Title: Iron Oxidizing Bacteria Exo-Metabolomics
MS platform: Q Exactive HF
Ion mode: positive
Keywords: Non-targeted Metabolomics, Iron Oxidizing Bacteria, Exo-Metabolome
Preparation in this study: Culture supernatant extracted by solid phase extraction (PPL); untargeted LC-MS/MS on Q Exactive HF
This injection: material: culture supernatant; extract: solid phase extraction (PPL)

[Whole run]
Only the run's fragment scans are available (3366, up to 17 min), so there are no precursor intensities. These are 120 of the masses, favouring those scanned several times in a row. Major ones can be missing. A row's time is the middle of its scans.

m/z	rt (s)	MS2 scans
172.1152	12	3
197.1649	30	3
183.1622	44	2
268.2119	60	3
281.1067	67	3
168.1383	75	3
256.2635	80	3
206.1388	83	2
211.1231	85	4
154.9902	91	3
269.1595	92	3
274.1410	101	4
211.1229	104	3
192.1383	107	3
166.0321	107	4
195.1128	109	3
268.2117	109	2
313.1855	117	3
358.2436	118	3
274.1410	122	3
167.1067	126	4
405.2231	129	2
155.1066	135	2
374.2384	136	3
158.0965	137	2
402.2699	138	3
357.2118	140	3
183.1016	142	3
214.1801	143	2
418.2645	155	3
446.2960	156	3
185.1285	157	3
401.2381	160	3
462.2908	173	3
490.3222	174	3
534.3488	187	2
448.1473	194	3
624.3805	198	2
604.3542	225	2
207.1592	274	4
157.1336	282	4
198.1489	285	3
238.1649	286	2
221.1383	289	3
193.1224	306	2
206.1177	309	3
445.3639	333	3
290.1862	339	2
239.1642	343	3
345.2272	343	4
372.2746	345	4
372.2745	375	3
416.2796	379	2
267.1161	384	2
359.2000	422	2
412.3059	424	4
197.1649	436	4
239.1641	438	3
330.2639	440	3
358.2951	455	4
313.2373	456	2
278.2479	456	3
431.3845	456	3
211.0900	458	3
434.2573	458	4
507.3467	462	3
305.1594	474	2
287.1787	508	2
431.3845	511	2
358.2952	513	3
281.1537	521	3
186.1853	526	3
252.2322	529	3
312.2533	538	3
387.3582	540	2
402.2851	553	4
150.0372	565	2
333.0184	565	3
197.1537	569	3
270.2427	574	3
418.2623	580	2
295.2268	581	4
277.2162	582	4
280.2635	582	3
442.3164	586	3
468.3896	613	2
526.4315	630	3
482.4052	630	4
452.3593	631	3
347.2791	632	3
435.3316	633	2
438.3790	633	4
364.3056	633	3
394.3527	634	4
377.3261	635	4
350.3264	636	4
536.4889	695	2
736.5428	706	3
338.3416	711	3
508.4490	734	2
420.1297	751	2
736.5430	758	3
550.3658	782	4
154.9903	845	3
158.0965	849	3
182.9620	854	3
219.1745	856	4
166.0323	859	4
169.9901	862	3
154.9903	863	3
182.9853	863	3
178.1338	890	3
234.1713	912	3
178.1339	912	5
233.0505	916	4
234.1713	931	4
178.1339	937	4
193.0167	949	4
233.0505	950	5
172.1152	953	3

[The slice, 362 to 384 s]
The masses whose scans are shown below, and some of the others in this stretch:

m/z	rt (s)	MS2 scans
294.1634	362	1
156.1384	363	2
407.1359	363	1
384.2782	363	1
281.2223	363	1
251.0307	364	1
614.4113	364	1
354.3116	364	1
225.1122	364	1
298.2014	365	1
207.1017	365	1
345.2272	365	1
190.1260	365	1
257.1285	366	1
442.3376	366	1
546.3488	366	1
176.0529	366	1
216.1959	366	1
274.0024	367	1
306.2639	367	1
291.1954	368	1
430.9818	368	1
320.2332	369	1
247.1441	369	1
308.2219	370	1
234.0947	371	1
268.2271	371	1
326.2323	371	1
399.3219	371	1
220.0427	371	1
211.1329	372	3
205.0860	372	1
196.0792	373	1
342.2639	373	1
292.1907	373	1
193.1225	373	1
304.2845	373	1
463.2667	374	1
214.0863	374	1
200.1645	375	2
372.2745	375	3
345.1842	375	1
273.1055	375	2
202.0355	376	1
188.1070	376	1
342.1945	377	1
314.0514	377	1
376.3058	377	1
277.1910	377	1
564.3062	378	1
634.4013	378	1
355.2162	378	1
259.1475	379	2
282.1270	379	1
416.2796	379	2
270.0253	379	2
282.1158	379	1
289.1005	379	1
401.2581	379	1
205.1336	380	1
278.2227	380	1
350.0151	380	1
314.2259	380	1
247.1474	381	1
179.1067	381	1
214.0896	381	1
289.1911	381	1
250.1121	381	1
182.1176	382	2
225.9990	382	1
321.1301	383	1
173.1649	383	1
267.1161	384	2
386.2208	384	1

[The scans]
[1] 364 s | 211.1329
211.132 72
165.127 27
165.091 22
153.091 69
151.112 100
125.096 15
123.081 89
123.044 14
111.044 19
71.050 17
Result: Precursor loses CH2O2 to 165.127, C2H6O to 165.091, C2H4O2 to 151.112. Fragments with one fitting formula: 151.112 C10H15O+, 125.096 C8H13O+, 123.081 C8H11O+, 123.044 C7H7O2+, 111.044 C6H7O2+, 71.050 C4H7O+.

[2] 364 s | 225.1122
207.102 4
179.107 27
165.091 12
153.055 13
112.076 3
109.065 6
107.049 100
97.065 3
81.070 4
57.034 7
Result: Likely formula C12H16O4 ([M+H]+, ion C12H17O4+). (p = 0.96).
Peaks: m/z 207.102 C12H15O3+ (loss of H2O); m/z 179.107 C11H15O2+ (loss of CH2O2); m/z 165.091 C10H13O2+ (loss of C2H4O2); m/z 153.055 C8H9O3+ (loss of C4H8O); m/z 109.065 C7H9O+; m/z 107.049 C7H7O+; m/z 57.034 C3H5O+

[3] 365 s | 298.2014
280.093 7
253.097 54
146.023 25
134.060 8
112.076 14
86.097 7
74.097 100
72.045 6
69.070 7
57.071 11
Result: Ion formula C16H28NO4+; adduct and structure open. (p = 0.99).
Peaks: m/z 134.060 C8H8NO+; m/z 112.076 C6H10NO+; m/z 86.097 C5H12N+; m/z 74.097 C4H12N+; m/z 72.045 C3H6NO+; m/z 69.070 C5H9+; m/z 57.071 C4H9+

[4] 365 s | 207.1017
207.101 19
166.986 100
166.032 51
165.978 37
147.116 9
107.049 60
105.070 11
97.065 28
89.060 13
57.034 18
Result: Elutes with scan 2, and the two masses fit one molecule, C12H16O4, as [M+H]+ there and [M+H-H2O]+ here. So this ion is probably C12H15O3+.

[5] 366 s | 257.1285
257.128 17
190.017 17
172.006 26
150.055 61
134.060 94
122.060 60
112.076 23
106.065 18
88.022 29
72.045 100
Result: Ion formula C15H17N2O2+; adduct and structure open. (p = 1.00).
Peaks: m/z 257.128 C15H17N2O2+ precursor; m/z 150.055 C8H8NO2+; m/z 134.060 C8H8NO+; m/z 122.060 C7H8NO+; m/z 112.076 C6H10NO+; m/z 106.065 C7H8N+; m/z 72.045 C3H6NO+

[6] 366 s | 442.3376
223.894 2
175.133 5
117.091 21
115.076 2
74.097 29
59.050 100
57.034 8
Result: Ion formula C21H48NO8+; adduct and structure open. (p = 0.93). Likely class: Organooxygen compounds.
Peaks: m/z 175.133 C9H19O3+; m/z 117.091 C6H13O2+; m/z 59.050 C3H7O+; m/z 57.034 C3H5O+

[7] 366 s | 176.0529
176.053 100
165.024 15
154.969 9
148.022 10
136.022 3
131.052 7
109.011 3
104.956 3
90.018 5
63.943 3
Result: Precursor loses C2H4 to 148.022.

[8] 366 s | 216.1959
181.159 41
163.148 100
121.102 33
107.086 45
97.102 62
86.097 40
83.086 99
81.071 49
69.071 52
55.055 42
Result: Ion formula C12H26NO2+; adduct and structure open. (p = 1.00). Likely class: Fatty Acyls.
Peaks: m/z 181.159 C12H21O+ (loss of H2O + NH3); m/z 163.148 C12H19+ (loss of 2 H2O + NH3); m/z 121.102 C9H13+; m/z 107.086 C8H11+; m/z 97.102 C7H13+; m/z 86.097 C5H12N+; m/z 83.086 C6H11+; m/z 81.071 C6H9+; m/z 69.071 C5H9+; m/z 55.055 C4H7+

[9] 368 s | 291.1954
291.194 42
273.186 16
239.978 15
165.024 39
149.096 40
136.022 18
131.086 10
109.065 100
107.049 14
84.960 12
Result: Ion formula C18H27O3+; adduct and structure open. (p = 1.00).
Peaks: m/z 291.194 C18H27O3+ precursor; m/z 273.186 C18H25O2+ (loss of H2O); m/z 149.096 C10H13O+; m/z 131.086 C10H11+; m/z 109.065 C7H9O+; m/z 107.049 C7H7O+

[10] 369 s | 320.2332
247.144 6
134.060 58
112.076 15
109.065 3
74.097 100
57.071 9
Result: Ion formula probably C18H30N3O2+. (p = 0.56).
Peaks: m/z 247.144 C14H19N2O2+ (loss of C4H11N); m/z 134.060 C8H8NO+; m/z 112.076 C6H10NO+; m/z 74.097 C4H12N+; m/z 57.071 C4H9+

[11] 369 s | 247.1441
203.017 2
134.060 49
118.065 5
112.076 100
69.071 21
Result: Ion formula C14H19N2O2+; adduct and structure open. (p = 0.96).
Peaks: m/z 134.060 C8H8NO+; m/z 118.065 C8H8N+; m/z 112.076 C6H10NO+; m/z 69.071 C5H9+

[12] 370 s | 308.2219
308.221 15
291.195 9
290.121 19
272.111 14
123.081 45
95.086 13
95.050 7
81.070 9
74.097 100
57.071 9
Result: Likely formula C18H29NO3 ([M+H]+, ion C18H30NO3+). (p = 0.74).
Peaks: m/z 308.221 C18H30NO3+ precursor; m/z 291.195 C18H27O3+ (loss of NH3); m/z 123.081 C8H11O+; m/z 95.086 C7H11+; m/z 95.050 C6H7O+; m/z 81.070 C6H9+; m/z 74.097 C4H12N+; m/z 57.071 C4H9+

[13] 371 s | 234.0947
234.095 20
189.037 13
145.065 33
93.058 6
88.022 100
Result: Ion formula probably C13H16NOS+. (p = 0.69).
Peaks: m/z 234.095 C13H16NOS+ precursor; m/z 189.037 C11H9OS+ (loss of C2H7N); m/z 145.065 C10H9O+ (loss of C3H7NS); m/z 88.022 C3H6NS+
Chance of each structure for C13H15NOS [M+H]+: CN(C)C(=S)C(=O)c1ccc2c(c1)CCC2 (in silico) (0.11); not listed (0.89)

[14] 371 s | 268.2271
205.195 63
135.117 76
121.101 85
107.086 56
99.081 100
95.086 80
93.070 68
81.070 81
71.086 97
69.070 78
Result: Ion formula C16H30NO2+; adduct and structure open. (p = 0.97).
Peaks: m/z 205.195 C15H25+ (loss of CH5NO2); m/z 135.117 C10H15+; m/z 121.101 C9H13+; m/z 107.086 C8H11+; m/z 99.081 C6H11O+; m/z 95.086 C7H11+; m/z 93.070 C7H9+; m/z 81.070 C6H9+; m/z 71.086 C5H11+; m/z 69.070 C5H9+

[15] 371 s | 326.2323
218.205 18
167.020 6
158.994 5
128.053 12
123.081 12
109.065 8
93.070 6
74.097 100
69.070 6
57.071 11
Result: Ion formula C18H32NO4+; adduct and structure open. (p = 0.91).
Peaks: m/z 123.081 C8H11O+; m/z 109.065 C7H9O+; m/z 93.070 C7H9+; m/z 69.070 C5H9+; m/z 57.071 C4H9+

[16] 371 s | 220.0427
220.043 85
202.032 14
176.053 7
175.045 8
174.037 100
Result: Likely formula C11H9NO2S ([M+H]+, ion C11H10NO2S+). (p = 0.99).
Peaks: m/z 220.043 C11H10NO2S+ precursor; m/z 202.032 C11H8NOS+ (loss of H2O); m/z 176.053 C10H10NS+ (loss of CO2); m/z 174.037 C10H8NS+ (loss of CH2O2)
Chance of each structure for C11H9NO2S [M+H]+: 2-(8-quinolinylthio)acetic acid, O=C(O)CSc1cccc2cccnc12 (0.13); 4-(1,3-benzothiazol-2-yl)but-3-enoic acid, O=C(O)CC=Cc1nc2ccccc2s1 (0.05); not listed (0.82)

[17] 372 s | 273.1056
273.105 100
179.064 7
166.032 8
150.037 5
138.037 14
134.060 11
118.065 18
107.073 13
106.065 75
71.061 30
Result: Likely formula C15H16N2OS ([M+H]+, ion C15H17N2OS+). (p = 0.82).
Peaks: m/z 273.105 C15H17N2OS+ precursor; m/z 179.064 C9H11N2S+ (loss of C6H6O); m/z 166.032 C8H8NOS+; m/z 150.037 C8H8NS+; m/z 138.037 C7H8NS+; m/z 134.060 C8H8NO+; m/z 118.065 C8H8N+; m/z 107.073 C7H9N+•; m/z 106.065 C7H8N+; m/z 71.061 C3H7N2+

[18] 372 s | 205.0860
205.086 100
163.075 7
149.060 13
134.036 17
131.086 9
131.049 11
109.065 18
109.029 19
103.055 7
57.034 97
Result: Ion formula C12H13O3+; adduct and structure open. (p = 1.00).
Peaks: m/z 205.086 C12H13O3+ precursor; m/z 163.075 C10H11O2+ (loss of C2H2O); m/z 149.060 C9H9O2+ (loss of C3H4O); m/z 134.036 C8H6O2+•; m/z 131.086 C10H11+ (loss of C2H2O3); m/z 131.049 C9H7O+ (loss of C3H6O2); m/z 109.065 C7H9O+ (loss of C5H4O2); m/z 109.029 C6H5O2+ (loss of C6H8O); m/z 103.055 C8H7+; m/z 57.034 C3H5O+

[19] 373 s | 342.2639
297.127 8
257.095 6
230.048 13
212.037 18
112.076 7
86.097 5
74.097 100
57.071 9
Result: Ion formula C19H36NO4+; adduct and structure open. (p = 1.00).
Peaks: m/z 112.076 C6H10NO+; m/z 86.097 C5H12N+; m/z 74.097 C4H12N+; m/z 57.071 C4H9+

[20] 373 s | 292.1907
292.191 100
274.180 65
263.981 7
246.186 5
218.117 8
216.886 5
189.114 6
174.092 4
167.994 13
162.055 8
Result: Likely formula C17H25NO3 ([M+H]+, ion C17H26NO3+). (p = 0.92).
Peaks: m/z 292.191 C17H26NO3+ precursor; m/z 274.180 C17H24NO2+ (loss of H2O); m/z 246.186 C16H24NO+ (loss of CH2O2); m/z 174.092 C11H12NO+; m/z 162.055 C9H8NO2+

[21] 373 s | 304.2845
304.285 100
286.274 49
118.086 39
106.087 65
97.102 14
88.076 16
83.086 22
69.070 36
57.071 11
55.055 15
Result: Likely formula C17H37NO3 ([M+H]+, ion C17H38NO3+). (p = 0.91). Likely class: Organonitrogen compounds.
Peaks: m/z 304.285 C17H38NO3+ precursor; m/z 286.274 C17H36NO2+ (loss of H2O); m/z 118.086 C5H12NO2+; m/z 106.087 C4H12NO2+; m/z 97.102 C7H13+; m/z 88.076 C4H10NO+; m/z 83.086 C6H11+; m/z 69.070 C5H9+; m/z 57.071 C4H9+; m/z 55.055 C4H7+
Chance of each structure for C17H37NO3 [M+H]+: CCCCCCCCCCCC(O)CN(CCO)CCO (in silico) (0.14); CCCCCCCCCC(O)CCCN(CCO)CCO (in silico) (0.03); not listed (0.83)

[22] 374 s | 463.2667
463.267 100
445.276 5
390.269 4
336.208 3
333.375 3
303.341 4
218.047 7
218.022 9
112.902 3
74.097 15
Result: Tentatively Admilparant, CCCN(C)C(=O)OCc1c(-c2ccc(OC3CCCC(C(=O)O)C3)c(C)n2)nnn1C (C22H31N5O5, [M+NH4]+). (p = 0.52).
Peaks: m/z 463.267 C22H35N6O5+ precursor; m/z 336.208 C21H26N3O+; m/z 218.022 C11H6O5+•; m/z 74.097 C4H12N+
Chance of each structure for C22H31N5O5 [M+NH4]+: Admilparant, CCCN(C)C(=O)OCc1c(-c2ccc(OC3CCCC(C(=O)O)C3)c(C)n2)nnn1C (0.52); not listed (0.48)

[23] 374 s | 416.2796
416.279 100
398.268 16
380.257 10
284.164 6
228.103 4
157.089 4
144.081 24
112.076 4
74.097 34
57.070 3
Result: Ion formula C25H38NO4+; adduct and structure open. (p = 0.98).
Peaks: m/z 416.279 C25H38NO4+ precursor; m/z 228.103 C14H14NO2+; m/z 157.089 C11H11N+•; m/z 144.081 C10H10N+; m/z 112.076 C6H10NO+; m/z 74.097 C4H12N+; m/z 57.070 C4H9+

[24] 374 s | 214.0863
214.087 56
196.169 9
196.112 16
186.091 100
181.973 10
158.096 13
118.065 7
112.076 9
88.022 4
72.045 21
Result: Ion formula probably C13H12NO2+. The call may need more than this one scan. (p = 0.84).
Peaks: m/z 214.087 C13H12NO2+ precursor; m/z 186.091 C12H12NO+ (loss of CO); m/z 158.096 C11H12N+ (loss of C2O2); m/z 118.065 C8H8N+ (loss of C5H4O2); m/z 72.045 C3H6NO+

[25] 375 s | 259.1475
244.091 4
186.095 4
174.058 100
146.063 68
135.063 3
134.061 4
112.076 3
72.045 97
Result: Ranked ion formulas (unconfirmed): C12H23N2O2S+, score 0.89. If C12H23N2O2S+: fragment formulas: 174.058 C7H12NO2S+, 146.063 C6H12NOS+, 72.045 C3H6NO+.

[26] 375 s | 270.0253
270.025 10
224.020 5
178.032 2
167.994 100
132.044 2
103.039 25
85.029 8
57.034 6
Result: Likely formula C11H11NO3S2 ([M+H]+, ion C11H12NO3S2+). (p = 0.83).
Peaks: m/z 270.025 C11H12NO3S2+ precursor; m/z 224.020 C10H10NOS2+ (loss of CH2O2); m/z 167.994 C7H6NS2+; m/z 103.039 C4H7O3+; m/z 85.029 C4H5O2+; m/z 57.034 C3H5O+
Chance of each structure for C11H11NO3S2 [M+H]+: O=C(O)C(O)CCSc1nc2ccccc2s1 (in silico) (0.13); 4-(1,3-benzothiazol-2-ylsulfanyl)-3-hydroxybutanoic acid, O=C(O)CC(O)CSc1nc2ccccc2s1 (0.11); not listed (0.76)

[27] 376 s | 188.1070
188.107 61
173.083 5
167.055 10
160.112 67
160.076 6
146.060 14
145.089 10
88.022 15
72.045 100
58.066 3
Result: Ion formula C12H14NO+; adduct and structure open. (p = 0.93).
Peaks: m/z 188.107 C12H14NO+ precursor; m/z 160.112 C11H14N+ (loss of CO); m/z 160.076 C10H10NO+ (loss of C2H4); m/z 146.060 C9H8NO+ (loss of C3H6); m/z 145.089 C10H11N+•; m/z 72.045 C3H6NO+

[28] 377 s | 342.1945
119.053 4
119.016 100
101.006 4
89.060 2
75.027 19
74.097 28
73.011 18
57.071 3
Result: Ranked ion formulas (unconfirmed): C14H32NO6S+, score 0.31. Fragments with one fitting formula: 74.097 C4H12N+.

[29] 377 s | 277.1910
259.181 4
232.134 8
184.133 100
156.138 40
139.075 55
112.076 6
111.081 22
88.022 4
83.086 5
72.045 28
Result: [M+H]+ of C16H24N2O2; a weak lead is N',N'-dimethyl-N-phenyloctanediamide, CN(C)C(=O)CCCCCCC(=O)Nc1ccccc1 or something close to it. (p = 0.52). Likely class: Benzene and substituted derivatives.
Peaks: m/z 232.134 C14H18NO2+ (loss of C2H7N); m/z 184.133 C10H18NO2+ (loss of C6H7N); m/z 156.138 C9H18NO+; m/z 139.075 C8H11O2+; m/z 112.076 C6H10NO+; m/z 111.081 C7H11O+; m/z 83.086 C6H11+; m/z 72.045 C3H6NO+
Chance of each structure for C16H24N2O2 [M+H]+: N',N'-dimethyl-N-phenyloctanediamide, CN(C)C(=O)CCCCCCC(=O)Nc1ccccc1 (0.37); not listed (0.63)

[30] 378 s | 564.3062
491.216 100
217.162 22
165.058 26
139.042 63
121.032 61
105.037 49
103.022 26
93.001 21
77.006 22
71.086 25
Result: Fragments with one fitting formula: 71.086 C5H11+.

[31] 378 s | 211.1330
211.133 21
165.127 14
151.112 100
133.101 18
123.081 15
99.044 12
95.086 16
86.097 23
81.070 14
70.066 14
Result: Precursor loses CH2O2 to 165.127, C2H4O2 to 151.112. Fragments with one fitting formula: 151.112 C10H15O+, 133.101 C10H13+, 123.081 C8H11O+, 99.044 C5H7O2+, 95.086 C7H11+, 86.097 C5H12N+, 81.070 C6H9+.

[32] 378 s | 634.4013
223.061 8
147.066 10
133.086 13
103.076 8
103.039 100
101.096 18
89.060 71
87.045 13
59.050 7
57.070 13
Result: Tentatively CCCCOCCOCCOCCOCCOCCOCCOCCOCCOCCOCCOCCOCC(=O)O (C28H56O14, [M+NH4]+). (p = 0.64). Likely class: Carboxylic acids and derivatives.
Peaks: m/z 223.061 C11H11O5+; m/z 147.066 C6H11O4+; m/z 133.086 C6H13O3+; m/z 103.076 C5H11O2+; m/z 103.039 C4H7O3+; m/z 101.096 C6H13O+; m/z 89.060 C4H9O2+; m/z 87.045 C4H7O2+; m/z 59.050 C3H7O+; m/z 57.070 C4H9+
Chance of each structure for C28H56O14 [M+NH4]+: CCCCOCCOCCOCCOCCOCCOCCOCCOCCOCCOCCOCCOCC(=O)O (0.64); not listed (0.36)

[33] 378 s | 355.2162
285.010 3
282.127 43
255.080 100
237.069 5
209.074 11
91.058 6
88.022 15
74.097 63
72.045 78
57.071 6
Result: Fragments with one fitting formula: 74.097 C4H12N+, 72.045 C3H6NO+.

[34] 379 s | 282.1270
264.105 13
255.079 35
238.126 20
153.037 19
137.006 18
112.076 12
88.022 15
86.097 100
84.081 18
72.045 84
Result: Fragments with one fitting formula: 112.076 C6H10NO+, 86.097 C5H12N+, 84.081 C5H10N+, 72.045 C3H6NO+.

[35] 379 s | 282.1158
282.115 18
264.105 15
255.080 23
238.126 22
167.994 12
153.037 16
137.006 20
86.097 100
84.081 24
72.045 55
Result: Likely formula C14H19NO3S ([M+H]+, ion C14H20NO3S+). (p = 0.81).
Peaks: m/z 282.115 C14H20NO3S+ precursor; m/z 264.105 C14H18NO2S+ (loss of H2O); m/z 238.126 C13H20NOS+ (loss of CO2); m/z 153.037 C8H9OS+; m/z 137.006 C7H5OS+; m/z 86.097 C5H12N+; m/z 84.081 C5H10N+; m/z 72.045 C3H6NO+

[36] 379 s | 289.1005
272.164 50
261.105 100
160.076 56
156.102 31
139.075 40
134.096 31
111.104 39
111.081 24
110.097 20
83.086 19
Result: Precursor loses CO to 261.105. Fragments with one fitting formula: 160.076 C10H10NO+, 134.096 C9H12N+, 111.081 C7H11O+, 110.097 C7H12N+, 83.086 C6H11+.

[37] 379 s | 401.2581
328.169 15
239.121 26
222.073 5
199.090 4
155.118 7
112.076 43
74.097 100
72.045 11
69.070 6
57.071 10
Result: Fragments with one fitting formula: 155.118 C8H15N2O+, 112.076 C6H10NO+, 74.097 C4H12N+, 69.070 C5H9+.

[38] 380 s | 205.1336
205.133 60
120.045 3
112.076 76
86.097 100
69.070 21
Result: Ion formula C12H17N2O+; adduct and structure open. (p = 1.00).
Peaks: m/z 205.133 C12H17N2O+ precursor; m/z 112.076 C6H10NO+ (loss of C6H7N); m/z 86.097 C5H12N+; m/z 69.070 C5H9+

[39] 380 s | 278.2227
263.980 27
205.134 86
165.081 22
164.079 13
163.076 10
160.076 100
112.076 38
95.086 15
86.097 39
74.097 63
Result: Ranked ion formulas (unconfirmed): C16H28N3O+, score 0.31. Fragments with one fitting formula: 112.076 C6H10NO+, 95.086 C7H11+, 86.097 C5H12N+, 74.097 C4H12N+.

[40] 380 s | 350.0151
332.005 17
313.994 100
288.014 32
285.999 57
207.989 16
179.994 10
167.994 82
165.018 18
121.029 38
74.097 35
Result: Likely formula C15H11NO5S2 ([M+H]+, ion C15H12NO5S2+). (p = 0.91). Likely class: Benzothiazoles.
Peaks: m/z 332.005 C15H10NO4S2+ (loss of H2O); m/z 313.994 C15H8NO3S2+ (loss of 2 H2O); m/z 285.999 C14H8NO2S2+ (loss of CH2O2 + H2O); m/z 207.989 C9H6NOS2+; m/z 165.018 C8H5O4+; m/z 121.029 C7H5O2+

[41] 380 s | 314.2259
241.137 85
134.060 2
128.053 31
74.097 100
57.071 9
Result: Ranked ion formulas (unconfirmed): C16H32N3OS+, score 0.08. Fragments with one fitting formula: 74.097 C4H12N+.

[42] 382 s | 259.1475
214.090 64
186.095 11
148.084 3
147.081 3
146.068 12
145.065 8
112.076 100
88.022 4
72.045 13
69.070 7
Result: Ranked ion formulas (unconfirmed): C12H23N2O2S+, score 0.66. If C12H23N2O2S+: assigned product ions: 214.090 C10H16NO2S+, 186.095 C9H16NOS+, 112.076 C6H10NO+, 88.022 C3H6NS+, 72.045 C3H6NO+, 69.070 C5H9+. Precursor loses C2H7N to 214.090.

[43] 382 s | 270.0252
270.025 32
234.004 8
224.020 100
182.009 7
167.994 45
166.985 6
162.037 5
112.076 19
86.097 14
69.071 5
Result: [M+H]+ of C11H11NO3S2, probably CC(O)(CSc1nc2ccccc2s1)C(=O)O. (p = 0.83). Likely class: Benzothiazoles.
Peaks: m/z 270.025 C11H12NO3S2+ precursor; m/z 234.004 C11H8NOS2+ (loss of 2 H2O); m/z 224.020 C10H10NOS2+ (loss of CH2O2); m/z 182.009 C8H8NS2+ (*CSc1nc2ccccc2s1); m/z 167.994 C7H6NS2+ (*Sc1nc2ccccc2s1); m/z 162.037 C9H8NS+; m/z 69.071 C5H9+
Chance of each structure for C11H11NO3S2 [M+H]+: CC(O)(CSc1nc2ccccc2s1)C(=O)O (0.83); not listed (0.17)

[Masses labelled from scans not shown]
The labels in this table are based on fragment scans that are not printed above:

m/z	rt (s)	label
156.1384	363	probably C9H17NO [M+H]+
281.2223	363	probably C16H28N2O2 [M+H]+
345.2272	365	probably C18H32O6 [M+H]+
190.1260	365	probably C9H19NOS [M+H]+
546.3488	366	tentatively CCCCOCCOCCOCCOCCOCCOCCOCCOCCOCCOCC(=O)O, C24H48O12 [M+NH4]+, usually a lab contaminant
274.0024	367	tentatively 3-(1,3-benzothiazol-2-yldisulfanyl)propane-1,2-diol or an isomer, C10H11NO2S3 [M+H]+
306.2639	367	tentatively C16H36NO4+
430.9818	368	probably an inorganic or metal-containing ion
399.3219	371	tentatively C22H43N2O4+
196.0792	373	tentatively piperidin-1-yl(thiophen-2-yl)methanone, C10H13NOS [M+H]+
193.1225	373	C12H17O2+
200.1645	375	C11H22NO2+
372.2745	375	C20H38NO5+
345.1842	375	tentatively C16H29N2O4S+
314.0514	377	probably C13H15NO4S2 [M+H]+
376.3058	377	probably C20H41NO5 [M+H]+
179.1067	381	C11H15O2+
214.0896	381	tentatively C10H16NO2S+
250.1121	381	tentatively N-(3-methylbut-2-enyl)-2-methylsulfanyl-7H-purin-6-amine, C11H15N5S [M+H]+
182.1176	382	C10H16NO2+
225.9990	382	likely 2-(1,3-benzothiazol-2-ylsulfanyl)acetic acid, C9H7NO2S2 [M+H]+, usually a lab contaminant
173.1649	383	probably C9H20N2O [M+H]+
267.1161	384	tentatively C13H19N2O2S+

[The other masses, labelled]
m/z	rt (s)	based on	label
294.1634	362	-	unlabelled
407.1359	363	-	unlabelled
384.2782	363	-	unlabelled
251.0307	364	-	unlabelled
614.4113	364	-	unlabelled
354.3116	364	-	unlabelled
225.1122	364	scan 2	probably C12H16O4 [M+H]+
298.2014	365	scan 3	C16H28NO4+
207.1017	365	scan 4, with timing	probably [M+H-H2O]+ of the molecule that gives 225.1122 (C12H16O4)
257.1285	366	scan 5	C15H17N2O2+
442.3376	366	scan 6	C21H48NO8+
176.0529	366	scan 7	unlabelled
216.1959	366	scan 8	C12H26NO2+
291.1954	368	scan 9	C18H27O3+
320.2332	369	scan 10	tentatively C18H30N3O2+
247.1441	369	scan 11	C14H19N2O2+
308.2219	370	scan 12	probably C18H29NO3 [M+H]+
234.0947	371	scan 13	tentatively C13H16NOS+
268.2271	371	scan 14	C16H30NO2+
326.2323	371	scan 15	C18H32NO4+
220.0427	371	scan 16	probably C11H9NO2S [M+H]+
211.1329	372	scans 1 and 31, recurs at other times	unlabelled (perhaps background, or a peak's tail)
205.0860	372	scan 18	C12H13O3+
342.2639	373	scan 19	C19H36NO4+
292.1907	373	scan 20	probably C17H25NO3 [M+H]+
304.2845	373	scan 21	probably C17H37NO3 [M+H]+
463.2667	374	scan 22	tentatively Admilparant, C22H31N5O5 [M+NH4]+
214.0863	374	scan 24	tentatively C13H12NO2+
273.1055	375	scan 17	probably C15H16N2OS [M+H]+
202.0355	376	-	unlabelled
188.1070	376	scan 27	C12H14NO+
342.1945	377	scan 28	unlabelled
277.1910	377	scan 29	tentatively N',N'-dimethyl-N-phenyloctanediamide or an isomer, C16H24N2O2 [M+H]+
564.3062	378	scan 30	unlabelled
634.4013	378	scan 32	tentatively CCCCOCCOCCOCCOCCOCCOCCOCCOCCOCCOCCOCCOCC(=O)O, C28H56O14 [M+NH4]+, usually a lab contaminant
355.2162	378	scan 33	unlabelled
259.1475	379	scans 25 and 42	unlabelled
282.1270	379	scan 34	unlabelled
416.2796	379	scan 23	C25H38NO4+
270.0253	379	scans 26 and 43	likely CC(O)(CSc1nc2ccccc2s1)C(=O)O, C11H11NO3S2 [M+H]+
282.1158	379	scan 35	probably C14H19NO3S [M+H]+
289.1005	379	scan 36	unlabelled
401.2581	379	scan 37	unlabelled
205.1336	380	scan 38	C12H17N2O+
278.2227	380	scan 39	unlabelled
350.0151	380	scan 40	probably C15H11NO5S2 [M+H]+
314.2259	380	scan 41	unlabelled
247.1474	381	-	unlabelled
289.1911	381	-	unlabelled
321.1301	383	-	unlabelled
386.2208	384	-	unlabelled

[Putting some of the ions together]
- At 364 s, 2 masses probably come from one molecule, C12H16O4: 225.1122 [M+H]+ and 207.1017 [M+H-H2O]+.